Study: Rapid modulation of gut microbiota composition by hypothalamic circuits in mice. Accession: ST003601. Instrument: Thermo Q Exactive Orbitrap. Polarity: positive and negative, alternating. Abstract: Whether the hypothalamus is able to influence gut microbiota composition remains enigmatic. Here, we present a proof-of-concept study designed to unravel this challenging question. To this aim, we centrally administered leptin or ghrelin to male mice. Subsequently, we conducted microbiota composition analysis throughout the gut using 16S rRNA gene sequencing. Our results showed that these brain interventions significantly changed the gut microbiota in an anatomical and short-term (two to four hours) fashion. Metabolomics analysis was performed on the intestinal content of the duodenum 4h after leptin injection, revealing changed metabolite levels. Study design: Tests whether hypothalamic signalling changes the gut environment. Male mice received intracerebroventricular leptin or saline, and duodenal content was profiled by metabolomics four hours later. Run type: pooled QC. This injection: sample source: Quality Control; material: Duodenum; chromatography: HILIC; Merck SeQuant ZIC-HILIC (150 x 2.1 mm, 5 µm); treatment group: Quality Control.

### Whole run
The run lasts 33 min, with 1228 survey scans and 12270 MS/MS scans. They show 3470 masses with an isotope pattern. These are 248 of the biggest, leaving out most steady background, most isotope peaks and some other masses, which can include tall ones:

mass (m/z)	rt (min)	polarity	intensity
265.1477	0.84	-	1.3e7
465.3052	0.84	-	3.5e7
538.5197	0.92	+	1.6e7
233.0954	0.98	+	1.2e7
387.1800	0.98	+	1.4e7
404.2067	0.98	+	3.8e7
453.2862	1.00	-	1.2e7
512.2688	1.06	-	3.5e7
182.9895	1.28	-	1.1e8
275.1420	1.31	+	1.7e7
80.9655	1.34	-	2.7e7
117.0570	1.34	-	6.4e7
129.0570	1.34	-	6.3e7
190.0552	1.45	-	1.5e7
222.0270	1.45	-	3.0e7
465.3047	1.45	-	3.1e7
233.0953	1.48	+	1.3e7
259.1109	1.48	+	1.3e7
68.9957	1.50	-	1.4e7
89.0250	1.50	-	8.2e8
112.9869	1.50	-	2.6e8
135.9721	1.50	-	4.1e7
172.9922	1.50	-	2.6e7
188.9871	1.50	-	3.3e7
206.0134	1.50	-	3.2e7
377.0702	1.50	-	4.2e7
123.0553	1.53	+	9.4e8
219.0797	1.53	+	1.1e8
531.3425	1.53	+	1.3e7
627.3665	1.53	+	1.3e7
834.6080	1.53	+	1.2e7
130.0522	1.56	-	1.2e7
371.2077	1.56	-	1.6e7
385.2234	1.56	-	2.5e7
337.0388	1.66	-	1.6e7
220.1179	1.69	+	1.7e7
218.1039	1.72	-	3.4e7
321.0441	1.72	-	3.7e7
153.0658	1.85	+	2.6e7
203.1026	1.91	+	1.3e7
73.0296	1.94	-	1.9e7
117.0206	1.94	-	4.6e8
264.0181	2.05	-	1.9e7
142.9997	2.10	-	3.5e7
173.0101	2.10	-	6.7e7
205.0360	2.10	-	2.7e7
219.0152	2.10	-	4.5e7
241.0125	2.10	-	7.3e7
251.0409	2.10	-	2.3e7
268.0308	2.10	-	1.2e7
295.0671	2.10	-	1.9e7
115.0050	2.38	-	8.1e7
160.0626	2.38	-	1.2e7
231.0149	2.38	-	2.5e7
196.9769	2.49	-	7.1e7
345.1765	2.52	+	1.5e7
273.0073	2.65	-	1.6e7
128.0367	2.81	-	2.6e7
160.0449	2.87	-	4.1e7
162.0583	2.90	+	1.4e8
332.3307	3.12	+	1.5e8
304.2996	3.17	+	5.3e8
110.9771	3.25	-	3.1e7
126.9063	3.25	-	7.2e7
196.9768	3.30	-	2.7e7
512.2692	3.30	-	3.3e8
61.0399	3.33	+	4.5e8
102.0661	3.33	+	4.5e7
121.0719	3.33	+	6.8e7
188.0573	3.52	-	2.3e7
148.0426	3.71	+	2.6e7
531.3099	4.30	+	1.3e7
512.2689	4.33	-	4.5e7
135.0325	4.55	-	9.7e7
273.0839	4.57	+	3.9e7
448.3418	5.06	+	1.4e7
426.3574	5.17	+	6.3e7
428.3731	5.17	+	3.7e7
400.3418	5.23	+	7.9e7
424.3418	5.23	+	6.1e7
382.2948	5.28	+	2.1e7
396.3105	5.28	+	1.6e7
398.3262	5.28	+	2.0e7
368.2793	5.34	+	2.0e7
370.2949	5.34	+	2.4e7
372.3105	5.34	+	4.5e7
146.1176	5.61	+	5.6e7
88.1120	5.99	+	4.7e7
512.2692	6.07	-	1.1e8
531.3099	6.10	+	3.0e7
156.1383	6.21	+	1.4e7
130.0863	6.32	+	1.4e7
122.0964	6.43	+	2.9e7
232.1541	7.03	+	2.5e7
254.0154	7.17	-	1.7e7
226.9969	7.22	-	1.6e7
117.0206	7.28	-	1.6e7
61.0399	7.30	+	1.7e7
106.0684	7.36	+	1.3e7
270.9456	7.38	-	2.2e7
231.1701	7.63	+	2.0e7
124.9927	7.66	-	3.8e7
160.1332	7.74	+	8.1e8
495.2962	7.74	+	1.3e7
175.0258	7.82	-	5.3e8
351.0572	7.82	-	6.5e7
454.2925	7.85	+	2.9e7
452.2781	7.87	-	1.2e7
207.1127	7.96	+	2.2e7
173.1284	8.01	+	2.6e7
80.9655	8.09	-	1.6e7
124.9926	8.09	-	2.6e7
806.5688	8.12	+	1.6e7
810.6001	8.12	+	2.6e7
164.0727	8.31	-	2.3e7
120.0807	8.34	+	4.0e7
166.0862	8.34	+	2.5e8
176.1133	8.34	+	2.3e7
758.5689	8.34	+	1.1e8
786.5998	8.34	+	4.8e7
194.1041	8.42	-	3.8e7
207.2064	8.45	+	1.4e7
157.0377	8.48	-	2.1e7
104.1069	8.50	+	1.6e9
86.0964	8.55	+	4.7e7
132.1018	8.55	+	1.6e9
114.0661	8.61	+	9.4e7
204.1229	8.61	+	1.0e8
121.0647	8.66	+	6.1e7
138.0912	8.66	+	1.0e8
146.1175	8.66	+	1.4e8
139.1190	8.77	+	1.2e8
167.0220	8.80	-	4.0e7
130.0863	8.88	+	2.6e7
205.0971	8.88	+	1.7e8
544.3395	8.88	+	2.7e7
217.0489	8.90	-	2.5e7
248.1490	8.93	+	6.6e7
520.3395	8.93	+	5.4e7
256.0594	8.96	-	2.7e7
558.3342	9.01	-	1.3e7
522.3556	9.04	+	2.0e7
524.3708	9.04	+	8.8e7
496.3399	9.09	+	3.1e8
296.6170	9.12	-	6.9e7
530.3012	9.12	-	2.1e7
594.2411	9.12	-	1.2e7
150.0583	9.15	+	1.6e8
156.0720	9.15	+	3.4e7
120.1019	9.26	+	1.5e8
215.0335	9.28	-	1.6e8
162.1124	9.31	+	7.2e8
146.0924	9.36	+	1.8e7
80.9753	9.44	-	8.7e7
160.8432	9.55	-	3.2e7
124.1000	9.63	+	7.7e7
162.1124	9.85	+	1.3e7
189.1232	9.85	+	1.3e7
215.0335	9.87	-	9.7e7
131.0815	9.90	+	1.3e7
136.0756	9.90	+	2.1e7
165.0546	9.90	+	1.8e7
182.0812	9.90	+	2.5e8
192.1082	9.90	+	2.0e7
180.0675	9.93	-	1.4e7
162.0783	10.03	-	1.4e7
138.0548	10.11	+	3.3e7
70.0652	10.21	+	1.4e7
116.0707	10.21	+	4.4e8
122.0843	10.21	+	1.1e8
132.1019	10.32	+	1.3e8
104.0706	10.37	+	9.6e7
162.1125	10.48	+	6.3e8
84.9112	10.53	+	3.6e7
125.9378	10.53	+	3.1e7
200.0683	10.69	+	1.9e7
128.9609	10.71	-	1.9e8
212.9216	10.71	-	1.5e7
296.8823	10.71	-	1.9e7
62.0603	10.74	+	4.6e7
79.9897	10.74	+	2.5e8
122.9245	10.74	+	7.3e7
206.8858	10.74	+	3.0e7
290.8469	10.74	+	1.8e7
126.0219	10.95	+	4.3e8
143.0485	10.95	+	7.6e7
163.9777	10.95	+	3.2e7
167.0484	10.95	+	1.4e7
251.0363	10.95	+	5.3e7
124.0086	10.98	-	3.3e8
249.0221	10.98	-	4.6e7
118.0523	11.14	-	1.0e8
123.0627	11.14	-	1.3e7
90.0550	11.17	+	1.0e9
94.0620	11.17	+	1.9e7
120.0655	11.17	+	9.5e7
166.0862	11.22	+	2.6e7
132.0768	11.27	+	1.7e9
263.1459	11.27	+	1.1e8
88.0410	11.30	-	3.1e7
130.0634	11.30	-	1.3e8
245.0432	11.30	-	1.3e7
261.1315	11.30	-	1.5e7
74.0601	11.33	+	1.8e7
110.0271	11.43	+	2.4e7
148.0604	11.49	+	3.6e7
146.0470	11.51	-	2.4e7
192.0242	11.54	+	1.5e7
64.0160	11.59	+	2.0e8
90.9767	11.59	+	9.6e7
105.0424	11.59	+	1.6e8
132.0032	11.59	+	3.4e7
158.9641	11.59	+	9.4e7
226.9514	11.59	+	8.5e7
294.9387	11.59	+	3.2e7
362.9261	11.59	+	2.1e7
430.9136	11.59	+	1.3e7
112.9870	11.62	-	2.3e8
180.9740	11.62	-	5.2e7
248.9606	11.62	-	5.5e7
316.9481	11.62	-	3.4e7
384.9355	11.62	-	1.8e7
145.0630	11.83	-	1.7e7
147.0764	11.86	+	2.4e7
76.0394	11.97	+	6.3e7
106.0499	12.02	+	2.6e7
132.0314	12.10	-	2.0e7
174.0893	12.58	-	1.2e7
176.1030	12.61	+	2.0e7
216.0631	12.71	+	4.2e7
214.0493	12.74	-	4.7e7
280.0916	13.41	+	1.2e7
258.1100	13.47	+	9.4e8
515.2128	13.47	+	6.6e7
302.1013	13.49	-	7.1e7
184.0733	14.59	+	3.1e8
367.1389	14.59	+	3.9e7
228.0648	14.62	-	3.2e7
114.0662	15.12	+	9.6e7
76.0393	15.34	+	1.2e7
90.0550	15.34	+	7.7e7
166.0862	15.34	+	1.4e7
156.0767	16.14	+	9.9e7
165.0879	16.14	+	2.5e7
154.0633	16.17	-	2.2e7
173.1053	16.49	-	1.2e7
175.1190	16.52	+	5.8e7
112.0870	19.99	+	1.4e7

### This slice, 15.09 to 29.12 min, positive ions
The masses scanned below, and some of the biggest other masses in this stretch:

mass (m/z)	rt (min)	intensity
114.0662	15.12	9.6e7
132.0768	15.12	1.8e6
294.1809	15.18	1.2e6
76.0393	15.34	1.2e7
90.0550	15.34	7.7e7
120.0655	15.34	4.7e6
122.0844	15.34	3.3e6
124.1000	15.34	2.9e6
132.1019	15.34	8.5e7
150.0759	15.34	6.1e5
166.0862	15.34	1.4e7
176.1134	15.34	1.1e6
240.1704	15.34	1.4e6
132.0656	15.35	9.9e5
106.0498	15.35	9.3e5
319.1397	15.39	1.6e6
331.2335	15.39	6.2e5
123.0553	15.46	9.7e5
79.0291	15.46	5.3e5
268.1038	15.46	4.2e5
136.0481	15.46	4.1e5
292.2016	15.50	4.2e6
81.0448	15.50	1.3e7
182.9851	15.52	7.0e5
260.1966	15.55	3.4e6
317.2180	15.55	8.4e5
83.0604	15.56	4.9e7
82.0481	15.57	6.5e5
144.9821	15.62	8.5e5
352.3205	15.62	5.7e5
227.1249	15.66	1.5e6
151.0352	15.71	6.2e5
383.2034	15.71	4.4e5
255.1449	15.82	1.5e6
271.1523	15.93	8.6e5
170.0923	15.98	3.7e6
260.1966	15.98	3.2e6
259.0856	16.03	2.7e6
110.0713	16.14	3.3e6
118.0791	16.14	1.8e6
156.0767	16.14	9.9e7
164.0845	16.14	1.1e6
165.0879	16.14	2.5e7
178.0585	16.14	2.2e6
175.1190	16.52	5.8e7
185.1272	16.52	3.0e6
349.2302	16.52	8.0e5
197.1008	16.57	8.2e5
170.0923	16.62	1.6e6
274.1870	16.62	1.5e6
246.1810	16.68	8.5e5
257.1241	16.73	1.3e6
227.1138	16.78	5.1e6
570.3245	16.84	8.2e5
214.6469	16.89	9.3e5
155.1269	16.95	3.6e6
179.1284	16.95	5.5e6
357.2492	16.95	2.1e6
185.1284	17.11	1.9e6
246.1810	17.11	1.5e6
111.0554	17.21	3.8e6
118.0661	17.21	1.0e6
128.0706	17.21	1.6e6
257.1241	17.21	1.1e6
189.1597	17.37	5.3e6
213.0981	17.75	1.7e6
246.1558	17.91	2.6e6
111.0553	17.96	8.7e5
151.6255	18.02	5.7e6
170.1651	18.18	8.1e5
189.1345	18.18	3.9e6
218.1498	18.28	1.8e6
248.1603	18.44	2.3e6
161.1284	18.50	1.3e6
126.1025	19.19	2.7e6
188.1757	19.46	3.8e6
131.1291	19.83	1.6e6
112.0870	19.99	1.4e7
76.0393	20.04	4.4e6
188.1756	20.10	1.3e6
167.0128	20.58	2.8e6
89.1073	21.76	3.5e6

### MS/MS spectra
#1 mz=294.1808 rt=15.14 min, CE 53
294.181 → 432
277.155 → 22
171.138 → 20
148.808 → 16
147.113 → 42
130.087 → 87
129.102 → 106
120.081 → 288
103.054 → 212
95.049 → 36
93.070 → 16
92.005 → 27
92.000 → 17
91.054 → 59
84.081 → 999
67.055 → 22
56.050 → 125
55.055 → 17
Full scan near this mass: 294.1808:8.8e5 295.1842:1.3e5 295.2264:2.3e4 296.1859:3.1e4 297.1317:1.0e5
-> The ion is C15H24N3O3+. Estimated probability 1.00. Likely class: Carboxylic acids and derivatives.
Fragment ions:
  m/z 294.181 C15H24N3O3+ precursor
  m/z 147.113 C6H15N2O2+
  m/z 130.087 C6H12NO2+
  m/z 129.102 C6H13N2O+
  m/z 120.081 C8H10N+
  m/z 103.054 C8H7+
  m/z 91.054 C7H7+
  m/z 84.081 C5H10N+
  m/z 56.050 C3H6N+

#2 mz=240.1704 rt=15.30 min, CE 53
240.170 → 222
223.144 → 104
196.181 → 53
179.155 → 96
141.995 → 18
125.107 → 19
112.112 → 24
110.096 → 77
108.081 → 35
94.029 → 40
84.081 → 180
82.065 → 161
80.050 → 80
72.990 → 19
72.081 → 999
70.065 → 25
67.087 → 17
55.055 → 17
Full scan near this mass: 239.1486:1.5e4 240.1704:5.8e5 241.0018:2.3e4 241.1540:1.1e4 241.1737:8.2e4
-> C12H22N3O2+; most likely C12H21N3O2 as [M+H]+. No structure assigned. Estimated probability 0.98. Likely class: Pyrroles.
Structure candidates for C12H21N3O2 [M+H]+, most likely first:
  NCCCCNCCCn1cccc1C(=O)O (in silico) (14%)
  not listed (86%)
Fragment ions:
  m/z 240.170 C12H22N3O2+ precursor
  m/z 223.144 C12H19N2O2+ (loss of NH3)
  m/z 196.181 C11H22N3+ (loss of CO2)
  m/z 179.155 C11H19N2+ (loss of CH3NO2)
  m/z 110.096 C7H12N+
  m/z 84.081 C5H10N+
  m/z 82.065 C5H8N+
  m/z 80.050 C5H6N+
  m/z 72.081 C4H10N+

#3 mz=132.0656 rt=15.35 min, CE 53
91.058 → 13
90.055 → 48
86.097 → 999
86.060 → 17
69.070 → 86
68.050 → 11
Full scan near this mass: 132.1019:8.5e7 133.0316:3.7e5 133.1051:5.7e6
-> The ion is C5H10NO3+. Some main peaks are unassigned, so the spectrum may be mixed. The spectrum may be mixed.

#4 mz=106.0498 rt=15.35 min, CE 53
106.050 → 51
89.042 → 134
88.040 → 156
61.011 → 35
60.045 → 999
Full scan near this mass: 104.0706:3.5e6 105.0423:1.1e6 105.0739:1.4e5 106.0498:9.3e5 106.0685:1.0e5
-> [M+H]+ of C3H7NO3, probably SERINE, NC(CO)C(=O)O. Estimated probability 0.79. Likely class: Carboxylic acids and derivatives.
Structure candidates for C3H7NO3 [M+H]+, most likely first:
  SERINE, NC(CO)C(=O)O (79%)
  not listed (21%)
Fragment ions:
  m/z 106.050 C3H8NO3+ precursor
  m/z 88.040 C3H6NO2+ (loss of H2O)
  m/z 60.045 C2H6NO+ (loss of CH2O2)

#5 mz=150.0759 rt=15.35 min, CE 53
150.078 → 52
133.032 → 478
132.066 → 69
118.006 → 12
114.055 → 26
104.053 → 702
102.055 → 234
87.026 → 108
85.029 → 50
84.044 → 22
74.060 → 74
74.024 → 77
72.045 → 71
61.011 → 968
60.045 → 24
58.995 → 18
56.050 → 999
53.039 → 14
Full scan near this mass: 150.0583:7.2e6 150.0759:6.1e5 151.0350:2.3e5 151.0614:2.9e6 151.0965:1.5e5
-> C5H12NO4+; most likely C5H11NO4 as [M+H]+. No structure assigned. Some main peaks are unassigned, so the spectrum may be mixed. The spectrum may be mixed.

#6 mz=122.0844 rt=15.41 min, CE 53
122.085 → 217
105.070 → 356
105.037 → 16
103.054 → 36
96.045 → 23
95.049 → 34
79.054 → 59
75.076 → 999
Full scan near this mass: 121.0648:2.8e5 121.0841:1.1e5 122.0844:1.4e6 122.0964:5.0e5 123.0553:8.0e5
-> Fragments with one fitting formula: 79.054 C6H7+. No formula scored well. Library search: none.

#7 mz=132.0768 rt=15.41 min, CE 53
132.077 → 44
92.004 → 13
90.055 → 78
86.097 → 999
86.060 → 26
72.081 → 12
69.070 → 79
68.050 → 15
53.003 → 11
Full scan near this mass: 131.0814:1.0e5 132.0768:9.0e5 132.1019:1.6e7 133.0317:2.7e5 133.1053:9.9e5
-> The ion is C4H10N3O2+. Some main peaks are unassigned, so the spectrum may be mixed. The spectrum may be mixed.

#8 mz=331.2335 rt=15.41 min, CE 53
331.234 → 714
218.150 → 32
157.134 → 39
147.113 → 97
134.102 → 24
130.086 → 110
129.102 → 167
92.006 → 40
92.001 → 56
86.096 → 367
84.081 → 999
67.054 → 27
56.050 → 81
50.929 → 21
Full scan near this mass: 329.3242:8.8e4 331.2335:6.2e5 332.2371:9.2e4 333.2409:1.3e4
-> C15H31N4O4+; most likely C15H30N4O4 as [M+H]+. No structure assigned. Estimated probability 0.99. Likely class: Polypeptides.
Fragment ions:
  m/z 331.234 C15H31N4O4+ precursor
  m/z 147.113 C6H15N2O2+
  m/z 130.086 C6H12NO2+
  m/z 129.102 C6H13N2O+
  m/z 86.096 C5H12N+
  m/z 84.081 C5H10N+
  m/z 56.050 C3H6N+

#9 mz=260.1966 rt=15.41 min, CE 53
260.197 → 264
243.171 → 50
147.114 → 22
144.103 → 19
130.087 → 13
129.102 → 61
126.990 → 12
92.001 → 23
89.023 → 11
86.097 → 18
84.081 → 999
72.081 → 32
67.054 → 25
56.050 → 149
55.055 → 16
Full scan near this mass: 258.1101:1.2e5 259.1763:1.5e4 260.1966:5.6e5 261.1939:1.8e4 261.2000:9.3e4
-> [M+H]+ of H-Lys-Leu-OH (C12H25N3O3); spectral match. CC(C)CC(NC(=O)C(N)CCCCN)C(=O)O No standard was run, so an isomer is possible. (Organic acids and derivatives / Carboxylic acids and derivatives).
Fragment ions:
  m/z 260.197 C12H26N3O3+ precursor
  m/z 243.171 C12H23N2O3+ (loss of NH3)
  m/z 147.114 C6H15N2O2+
  m/z 130.087 C6H12NO2+
  m/z 129.102 C6H13N2O+
  m/z 86.097 C5H12N+
  m/z 84.081 C5H10N+
  m/z 67.054 C5H7+
  m/z 56.050 C3H6N+

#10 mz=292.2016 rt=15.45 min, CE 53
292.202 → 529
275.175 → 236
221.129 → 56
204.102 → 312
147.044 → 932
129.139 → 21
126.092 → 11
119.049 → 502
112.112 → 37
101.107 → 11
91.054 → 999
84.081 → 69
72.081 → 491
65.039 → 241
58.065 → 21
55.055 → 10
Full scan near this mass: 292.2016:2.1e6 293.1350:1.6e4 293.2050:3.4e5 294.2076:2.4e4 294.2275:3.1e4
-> C16H26N3O2+; most likely C16H25N3O2 as [M+H]+. No structure assigned. Estimated probability 0.95.
Structure candidates for C16H25N3O2 [M+H]+, most likely first:
  NCCCCNCCCNC(=O)C=Cc1ccc(O)cc1 (in silico) (19%)
  p-Coumaroyl spermidine, NCCCNCCCCNC(=O)C=Cc1ccc(O)cc1 (13%)
  not listed (68%)
Fragment ions:
  m/z 292.202 C16H26N3O2+ precursor
  m/z 275.175 C16H23N2O2+ (loss of NH3)
  m/z 221.129 C12H17N2O2+ (loss of C4H9N)
  m/z 204.102 C12H14NO2+ (loss of C4H12N2)
  m/z 147.044 C9H7O2+
  m/z 119.049 C8H7O+
  m/z 91.054 C7H7+
  m/z 84.081 C5H10N+
  m/z 72.081 C4H10N+
  m/z 65.039 C5H5+

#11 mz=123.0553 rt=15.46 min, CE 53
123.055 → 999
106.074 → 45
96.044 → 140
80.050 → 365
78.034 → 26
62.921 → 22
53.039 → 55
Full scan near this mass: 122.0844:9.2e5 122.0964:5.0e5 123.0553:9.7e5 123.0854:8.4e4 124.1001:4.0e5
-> Tentatively Nicotinamide, NC(=O)c1cccnc1 (C6H6N2O, [M+H]+). Estimated probability 0.63. Likely class: Pyridines and derivatives.
Structure candidates for C6H6N2O [M+H]+, most likely first:
  Nicotinamide, NC(=O)c1cccnc1 (63%)
  not listed (37%)
Fragment ions:
  m/z 123.055 C6H7N2O+ precursor
  m/z 96.044 C5H6NO+ (loss of HCN)
  m/z 80.050 C5H6N+ (loss of HNCO)
  m/z 78.034 C5H4N+ (loss of CH3NO)
  m/z 53.039 C4H5+ (loss of C2H2N2O)

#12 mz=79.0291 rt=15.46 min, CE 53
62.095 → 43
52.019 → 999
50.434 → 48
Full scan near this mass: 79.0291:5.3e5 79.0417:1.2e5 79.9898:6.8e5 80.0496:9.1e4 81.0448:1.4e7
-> The ion is C4H3N2+. This scan alone may not settle the call. Estimated probability 0.94.
Fragment ions:
  m/z 52.019 C3H2N+ (loss of HCN)

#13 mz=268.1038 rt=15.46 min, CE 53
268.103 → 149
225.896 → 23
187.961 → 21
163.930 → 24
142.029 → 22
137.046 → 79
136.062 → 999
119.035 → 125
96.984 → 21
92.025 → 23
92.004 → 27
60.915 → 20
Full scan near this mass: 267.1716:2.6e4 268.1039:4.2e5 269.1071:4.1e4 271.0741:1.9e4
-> [M+H]+ of C10H13N5O4, probably Adenosine, Nc1ncnc2c1ncn2C1OC(CO)C(O)C1O. Estimated probability 0.84. Likely class: Purine nucleosides.
Structure candidates for C10H13N5O4 [M+H]+, most likely first:
  Adenosine, Nc1ncnc2c1ncn2C1OC(CO)C(O)C1O (84%)
  not listed (16%)
Fragment ions:
  m/z 268.103 C10H14N5O4+ precursor
  m/z 137.046 C5H5N4O+
  m/z 136.062 C5H6N5+ protonated adenine
  m/z 119.035 C5H3N4+

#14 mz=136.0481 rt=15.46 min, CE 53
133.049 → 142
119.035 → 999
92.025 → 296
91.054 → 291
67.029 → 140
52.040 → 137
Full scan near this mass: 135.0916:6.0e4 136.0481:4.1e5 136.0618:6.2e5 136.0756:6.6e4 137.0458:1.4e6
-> Fragments with one fitting formula: 92.025 C4H2N3+, 67.029 C3H3N2+. No formula scored well. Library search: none. The spectrum may be mixed.

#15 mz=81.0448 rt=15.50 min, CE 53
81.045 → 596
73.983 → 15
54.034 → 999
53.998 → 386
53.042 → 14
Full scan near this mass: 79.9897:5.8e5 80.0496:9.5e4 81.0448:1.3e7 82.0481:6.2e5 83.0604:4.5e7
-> C4H5N2+; most likely C4H4N2 as [M+H]+. No structure assigned. Estimated probability 0.88.
Structure candidates, most likely first:
  Pyrimidine, c1cncnc1 as [M+H]+ (34%)
  1H-imidazol-5-ylmethanol, OCc1cnc[nH]1 as [M+H-H2O]+ (7%)
  Pyrazine, c1cnccn1 as [M+H]+ (3%)
  not listed (56%)
Fragment ions:
  m/z 81.045 C4H5N2+ precursor
  m/z 54.034 C3H4N+ (loss of HCN)

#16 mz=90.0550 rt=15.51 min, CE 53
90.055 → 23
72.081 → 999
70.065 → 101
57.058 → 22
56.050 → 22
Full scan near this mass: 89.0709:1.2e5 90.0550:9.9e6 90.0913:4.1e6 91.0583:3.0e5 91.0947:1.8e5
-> The ion is C3H8NO2+. Some main peaks are unassigned, so the spectrum may be mixed.

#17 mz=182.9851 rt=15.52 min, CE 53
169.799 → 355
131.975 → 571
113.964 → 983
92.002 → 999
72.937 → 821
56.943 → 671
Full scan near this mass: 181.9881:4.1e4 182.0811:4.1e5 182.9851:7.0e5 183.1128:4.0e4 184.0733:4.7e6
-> Reads as inorganic or metal-containing ion. Estimated probability 0.80.

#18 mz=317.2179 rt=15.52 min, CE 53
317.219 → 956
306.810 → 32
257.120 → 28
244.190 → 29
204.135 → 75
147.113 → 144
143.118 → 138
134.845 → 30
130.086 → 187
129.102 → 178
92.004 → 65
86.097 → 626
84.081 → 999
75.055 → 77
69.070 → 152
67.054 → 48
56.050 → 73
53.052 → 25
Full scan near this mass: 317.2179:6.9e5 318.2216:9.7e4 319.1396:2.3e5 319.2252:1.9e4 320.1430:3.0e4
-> [M+H]+ of C14H28N4O4; a weak lead is glycylisoleucyllysine, CCC(C)C(NC(=O)CN)C(=O)NC(CCCCN)C(=O)O or something close to it. Estimated probability 0.51. Likely class: Polypeptides.
Structure candidates for C14H28N4O4 [M+H]+, most likely first:
  glycylisoleucyllysine, CCC(C)C(NC(=O)CN)C(=O)NC(CCCCN)C(=O)O (9%)
  glycylleucyllysine, CC(C)CC(NC(=O)CN)C(=O)NC(CCCCN)C(=O)O (4%)
  not listed (87%)
Fragment ions:
  m/z 317.219 C14H29N4O4+ precursor
  m/z 204.135 C8H18N3O3+
  m/z 147.113 C6H15N2O2+
  m/z 143.118 C7H15N2O+
  m/z 130.086 C6H12NO2+
  m/z 129.102 C6H13N2O+
  m/z 86.097 C5H12N+
  m/z 84.081 C5H10N+
  m/z 75.055 C2H7N2O+
  m/z 69.070 C5H9+
  m/z 67.054 C5H7+
  m/z 56.050 C3H6N+

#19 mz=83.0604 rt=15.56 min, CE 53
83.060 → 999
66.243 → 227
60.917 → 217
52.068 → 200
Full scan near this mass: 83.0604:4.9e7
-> The ion is C4H7N2+. This scan alone may not settle the call.

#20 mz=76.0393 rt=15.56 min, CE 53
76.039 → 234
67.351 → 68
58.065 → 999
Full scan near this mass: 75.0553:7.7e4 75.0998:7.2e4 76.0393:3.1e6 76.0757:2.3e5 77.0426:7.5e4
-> The ion is C2H6NO2+. This scan alone may not settle the call. Some main peaks are unassigned, so the spectrum may be mixed.

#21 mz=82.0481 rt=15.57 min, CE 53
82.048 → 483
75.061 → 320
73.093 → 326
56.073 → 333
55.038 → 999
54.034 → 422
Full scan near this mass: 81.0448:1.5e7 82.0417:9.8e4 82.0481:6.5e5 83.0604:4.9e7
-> The ion is C4H5N2+. The selected precursor is its M+1 isotope peak.

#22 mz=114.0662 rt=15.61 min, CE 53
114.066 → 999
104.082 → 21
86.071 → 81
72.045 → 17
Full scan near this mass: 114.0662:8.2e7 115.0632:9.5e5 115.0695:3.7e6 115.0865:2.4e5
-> [M+H]+ of C4H7N3O, probably Creatinine, CN1CC(=O)NC1=N. Estimated probability 0.71.
Structure candidates, most likely first:
  Creatinine, CN1CC(=O)NC1=N as [M+H]+ (71%)
  Creatine, CN(CC(=O)O)C(=N)N as [M+H-H2O]+ (5%)
  not listed (24%)
Fragment ions:
  m/z 114.066 C4H8N3O+ precursor
  m/z 86.071 C3H8N3+ (loss of CO)
  m/z 72.045 C3H6NO+ (loss of CH2N2)

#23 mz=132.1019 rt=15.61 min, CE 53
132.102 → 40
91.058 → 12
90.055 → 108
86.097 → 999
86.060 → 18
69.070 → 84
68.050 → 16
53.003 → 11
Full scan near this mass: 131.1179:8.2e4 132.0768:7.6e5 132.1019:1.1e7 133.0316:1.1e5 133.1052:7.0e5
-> [M+H]+ of C6H13NO2; a weak lead is Leucine, CC(C)CC(N)C(=O)O or something close to it. Estimated probability 0.55. Likely class: Carboxylic acids and derivatives.
Fragment ions:
  m/z 132.102 C6H14NO2+ precursor
  m/z 90.055 C3H8NO2+ (loss of C3H6)
  m/z 86.097 C5H12N+ (loss of CH2O2)
  m/z 69.070 C5H9+ (loss of CH5NO2)

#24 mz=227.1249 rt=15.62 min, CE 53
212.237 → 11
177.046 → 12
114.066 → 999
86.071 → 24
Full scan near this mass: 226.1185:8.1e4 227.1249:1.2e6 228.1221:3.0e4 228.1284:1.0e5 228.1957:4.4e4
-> The ion is C8H15N6O2+. This scan alone may not settle the call. Estimated probability 0.97.
Fragment ions:
  m/z 114.066 C4H8N3O+

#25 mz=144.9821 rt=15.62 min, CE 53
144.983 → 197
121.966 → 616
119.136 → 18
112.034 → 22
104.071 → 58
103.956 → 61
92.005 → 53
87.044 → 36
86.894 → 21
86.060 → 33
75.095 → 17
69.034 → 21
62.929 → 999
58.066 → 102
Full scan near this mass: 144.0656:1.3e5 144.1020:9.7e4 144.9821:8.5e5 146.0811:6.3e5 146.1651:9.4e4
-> Reads as inorganic or metal-containing ion. Estimated probability 0.80.

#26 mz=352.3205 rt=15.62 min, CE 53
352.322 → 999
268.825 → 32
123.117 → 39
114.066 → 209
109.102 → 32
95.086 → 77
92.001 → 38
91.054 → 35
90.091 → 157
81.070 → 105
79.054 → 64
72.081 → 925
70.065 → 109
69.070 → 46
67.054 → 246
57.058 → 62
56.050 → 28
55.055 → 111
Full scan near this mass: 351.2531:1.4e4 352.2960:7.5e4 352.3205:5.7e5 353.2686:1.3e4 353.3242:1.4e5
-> [M+H]+ of C22H41NO2; a weak lead is 2-(dimethylamino)ethyl (9Z,12Z)-octadeca-9,12-dienoate, CCCCCC=CCC=CCCCCCCCC(=O)OCCN(C)C or something close to it. Estimated probability 0.56. Likely class: Fatty Acyls.
Fragment ions:
  m/z 352.322 C22H42NO2+ precursor
  m/z 123.117 C9H15+
  m/z 95.086 C7H11+
  m/z 90.091 C4H12NO+
  m/z 81.070 C6H9+
  m/z 79.054 C6H7+
  m/z 72.081 C4H10N+
  m/z 70.065 C4H8N+
  m/z 69.070 C5H9+
  m/z 67.054 C5H7+
  m/z 55.055 C4H7+

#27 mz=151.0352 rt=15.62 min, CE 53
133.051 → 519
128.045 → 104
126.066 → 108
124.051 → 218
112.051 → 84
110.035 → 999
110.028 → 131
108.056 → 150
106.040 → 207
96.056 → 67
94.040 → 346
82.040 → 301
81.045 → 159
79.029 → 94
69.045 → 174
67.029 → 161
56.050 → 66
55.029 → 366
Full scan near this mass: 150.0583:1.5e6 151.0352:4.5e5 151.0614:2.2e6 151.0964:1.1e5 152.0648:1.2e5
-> Fragments with one fitting formula: 112.051 C4H6N3O+, 96.056 C4H6N3+, 82.040 C3H4N3+, 81.045 C4H5N2+. No formula scored well. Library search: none. The spectrum may be mixed.

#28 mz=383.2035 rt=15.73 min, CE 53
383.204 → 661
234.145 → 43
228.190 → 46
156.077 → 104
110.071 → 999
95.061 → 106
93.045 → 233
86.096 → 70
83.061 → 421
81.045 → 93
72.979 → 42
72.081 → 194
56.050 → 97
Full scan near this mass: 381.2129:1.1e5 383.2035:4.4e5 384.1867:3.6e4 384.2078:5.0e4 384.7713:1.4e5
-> C16H27N6O5+; most likely C16H26N6O5 as [M+H]+. No structure assigned. Estimated probability 0.95. Likely class: Polypeptides.
Fragment ions:
  m/z 383.204 C16H27N6O5+ precursor
  m/z 234.145 C9H20N3O4+
  m/z 156.077 C6H10N3O2+
  m/z 110.071 C5H8N3+
  m/z 95.061 C5H7N2+
  m/z 93.045 C5H5N2+
  m/z 86.096 C5H12N+
  m/z 83.061 C4H7N2+
  m/z 81.045 C4H5N2+
  m/z 72.081 C4H10N+
  m/z 56.050 C3H6N+

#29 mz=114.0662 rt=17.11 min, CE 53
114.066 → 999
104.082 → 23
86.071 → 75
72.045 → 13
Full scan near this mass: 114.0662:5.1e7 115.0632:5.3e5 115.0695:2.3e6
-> The ion is C4H8N3O+. Possibly formed in the source. Estimated probability 1.00.
Fragment ions:
  m/z 114.066 C4H8N3O+ precursor
  m/z 86.071 C3H8N3+ (loss of CO)
  m/z 72.045 C3H6NO+ (loss of CH2N2)

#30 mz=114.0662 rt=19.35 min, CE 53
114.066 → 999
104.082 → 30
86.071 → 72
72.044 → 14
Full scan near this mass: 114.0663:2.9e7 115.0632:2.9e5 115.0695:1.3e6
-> [M+H]+ of C4H7N3O, probably Creatinine, CN1CC(=O)NC1=N. Estimated probability 0.71.
Structure candidates, most likely first:
  Creatinine, CN1CC(=O)NC1=N as [M+H]+ (71%)
  Creatine, CN(CC(=O)O)C(=N)N as [M+H-H2O]+ (5%)
  not listed (24%)
Fragment ions:
  m/z 114.066 C4H8N3O+ precursor
  m/z 86.071 C3H8N3+ (loss of CO)
  m/z 72.044 C3H6NO+ (loss of CH2N2)

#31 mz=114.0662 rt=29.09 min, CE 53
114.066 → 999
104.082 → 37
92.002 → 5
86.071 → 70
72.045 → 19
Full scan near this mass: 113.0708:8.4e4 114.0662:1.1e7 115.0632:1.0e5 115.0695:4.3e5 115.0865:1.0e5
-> The ion is C4H8N3O+. Estimated probability 1.00.
Structure candidates, most likely first:
  Creatinine, Cn1cc(O)nc1N as [M+H]+ (14%)
  Creatine, CN(CC(=O)O)C(=N)N as [M+H-H2O]+ (12%)
  not listed (74%)
Fragment ions:
  m/z 114.066 C4H8N3O+ precursor
  m/z 86.071 C3H8N3+ (loss of CO)
  m/z 72.045 C3H6NO+ (loss of CH2N2)

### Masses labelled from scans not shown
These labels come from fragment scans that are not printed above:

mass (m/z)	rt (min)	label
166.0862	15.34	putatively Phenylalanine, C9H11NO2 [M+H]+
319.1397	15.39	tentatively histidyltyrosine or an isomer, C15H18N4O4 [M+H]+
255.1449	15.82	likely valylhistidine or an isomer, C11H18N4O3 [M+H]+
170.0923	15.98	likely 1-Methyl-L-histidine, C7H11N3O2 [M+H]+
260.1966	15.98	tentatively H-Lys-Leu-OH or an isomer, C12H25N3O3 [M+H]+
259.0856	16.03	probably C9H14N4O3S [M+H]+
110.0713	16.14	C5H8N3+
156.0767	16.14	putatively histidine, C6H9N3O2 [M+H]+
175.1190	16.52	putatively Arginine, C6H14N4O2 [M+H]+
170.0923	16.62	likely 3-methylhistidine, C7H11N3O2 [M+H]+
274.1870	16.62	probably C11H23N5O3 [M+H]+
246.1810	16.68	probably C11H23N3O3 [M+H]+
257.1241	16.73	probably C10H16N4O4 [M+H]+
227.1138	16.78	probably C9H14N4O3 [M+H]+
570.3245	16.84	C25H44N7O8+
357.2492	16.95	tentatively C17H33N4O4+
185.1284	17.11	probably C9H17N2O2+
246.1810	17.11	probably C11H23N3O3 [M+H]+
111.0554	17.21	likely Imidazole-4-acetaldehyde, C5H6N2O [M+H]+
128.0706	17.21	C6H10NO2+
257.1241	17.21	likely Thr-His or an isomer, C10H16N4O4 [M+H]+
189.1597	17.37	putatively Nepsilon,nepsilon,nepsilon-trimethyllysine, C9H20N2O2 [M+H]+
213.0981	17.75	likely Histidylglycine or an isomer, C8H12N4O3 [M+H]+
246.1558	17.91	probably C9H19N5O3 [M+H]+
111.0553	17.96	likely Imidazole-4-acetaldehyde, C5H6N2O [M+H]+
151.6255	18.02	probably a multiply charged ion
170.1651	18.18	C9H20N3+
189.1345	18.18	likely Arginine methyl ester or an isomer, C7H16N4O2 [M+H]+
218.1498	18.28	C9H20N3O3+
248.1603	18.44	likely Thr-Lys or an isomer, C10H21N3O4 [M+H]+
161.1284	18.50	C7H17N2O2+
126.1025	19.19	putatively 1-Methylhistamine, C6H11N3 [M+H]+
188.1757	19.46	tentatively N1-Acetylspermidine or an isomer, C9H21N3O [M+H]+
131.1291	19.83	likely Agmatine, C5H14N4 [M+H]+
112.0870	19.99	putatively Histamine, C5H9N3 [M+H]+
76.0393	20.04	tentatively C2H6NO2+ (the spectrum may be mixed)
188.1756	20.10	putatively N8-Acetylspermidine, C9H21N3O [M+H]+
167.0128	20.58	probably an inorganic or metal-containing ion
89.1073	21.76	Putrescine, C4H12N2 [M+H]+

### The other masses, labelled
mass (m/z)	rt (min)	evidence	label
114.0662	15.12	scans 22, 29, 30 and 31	likely Creatinine, C4H7N3O [M+H]+
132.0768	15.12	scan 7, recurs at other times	probably C4H10N3O2+ (the spectrum may be mixed) (perhaps background, or a peak's tail)
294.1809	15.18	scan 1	C15H24N3O3+
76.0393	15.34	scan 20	probably C2H6NO2+ (the spectrum may be mixed)
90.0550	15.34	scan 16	probably C3H8NO2+ (the spectrum may be mixed)
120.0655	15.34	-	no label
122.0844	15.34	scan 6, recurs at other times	no label (perhaps background, or a peak's tail)
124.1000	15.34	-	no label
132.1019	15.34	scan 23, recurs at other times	tentatively Leucine or an isomer, C6H13NO2 [M+H]+ (perhaps background, or a peak's tail)
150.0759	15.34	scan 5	probably C5H11NO4 [M+H]+ (the spectrum may be mixed)
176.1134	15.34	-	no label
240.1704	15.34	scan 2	probably C12H21N3O2 [M+H]+
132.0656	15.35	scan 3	probably C5H10NO3+ (the spectrum may be mixed)
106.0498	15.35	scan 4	likely SERINE, C3H7NO3 [M+H]+
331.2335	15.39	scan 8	probably C15H30N4O4 [M+H]+
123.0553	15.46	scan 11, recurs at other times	tentatively Nicotinamide, C6H6N2O [M+H]+ (perhaps background, or a peak's tail)
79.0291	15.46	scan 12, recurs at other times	probably C4H3N2+ (perhaps background, or a peak's tail)
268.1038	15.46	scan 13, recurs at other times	likely Adenosine, C10H13N5O4 [M+H]+ (perhaps background, or a peak's tail)
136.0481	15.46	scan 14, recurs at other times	no label (perhaps background, or a peak's tail)
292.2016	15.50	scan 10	probably C16H25N3O2 [M+H]+
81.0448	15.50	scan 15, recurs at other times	probably C4H4N2 [M+H]+ (perhaps background, or a peak's tail)
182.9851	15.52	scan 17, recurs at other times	probably an inorganic or metal-containing ion (perhaps background, or a peak's tail)
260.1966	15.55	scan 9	putatively H-Lys-Leu-OH or an isomer, C12H25N3O3 [M+H]+
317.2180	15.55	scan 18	tentatively glycylisoleucyllysine or an isomer, C14H28N4O4 [M+H]+
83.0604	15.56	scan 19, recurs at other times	probably C4H7N2+ (perhaps background, or a peak's tail)
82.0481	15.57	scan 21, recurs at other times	perhaps an isotope peak of C4H5N2+ (perhaps background, or a peak's tail)
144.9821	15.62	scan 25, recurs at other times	probably an inorganic or metal-containing ion (perhaps background, or a peak's tail)
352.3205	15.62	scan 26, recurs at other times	tentatively 2-(dimethylamino)ethyl (9Z,12Z)-octadeca-9,12-dienoate or an isomer, C22H41NO2 [M+H]+ (perhaps background, or a peak's tail)
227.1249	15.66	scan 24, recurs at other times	probably C8H15N6O2+ (perhaps background, or a peak's tail)
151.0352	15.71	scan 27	no label
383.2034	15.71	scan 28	probably C16H26N6O5 [M+H]+
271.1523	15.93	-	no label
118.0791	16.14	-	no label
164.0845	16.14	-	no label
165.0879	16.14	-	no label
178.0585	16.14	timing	probably [M+Na]+ of the molecule that gives 156.0767 (putatively histidine)
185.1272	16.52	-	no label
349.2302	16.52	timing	probably [2M+H]+ of the molecule that gives 175.1190 (putatively Arginine)
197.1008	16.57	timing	probably [M+Na]+ of the molecule that gives 175.1190 (putatively Arginine)
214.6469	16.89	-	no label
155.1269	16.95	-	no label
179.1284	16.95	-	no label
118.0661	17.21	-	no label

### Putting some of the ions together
- At 16.14 min, 2 masses probably come from one molecule, putatively histidine (C6H9N3O2): 156.0767 [M+H]+ and 178.0585 [M+Na]+.
- At 16.52 min, 3 masses probably come from one molecule, putatively Arginine (C6H14N4O2): 175.1190 [M+H]+, 197.1008 [M+Na]+ and 349.2302 [2M+H]+.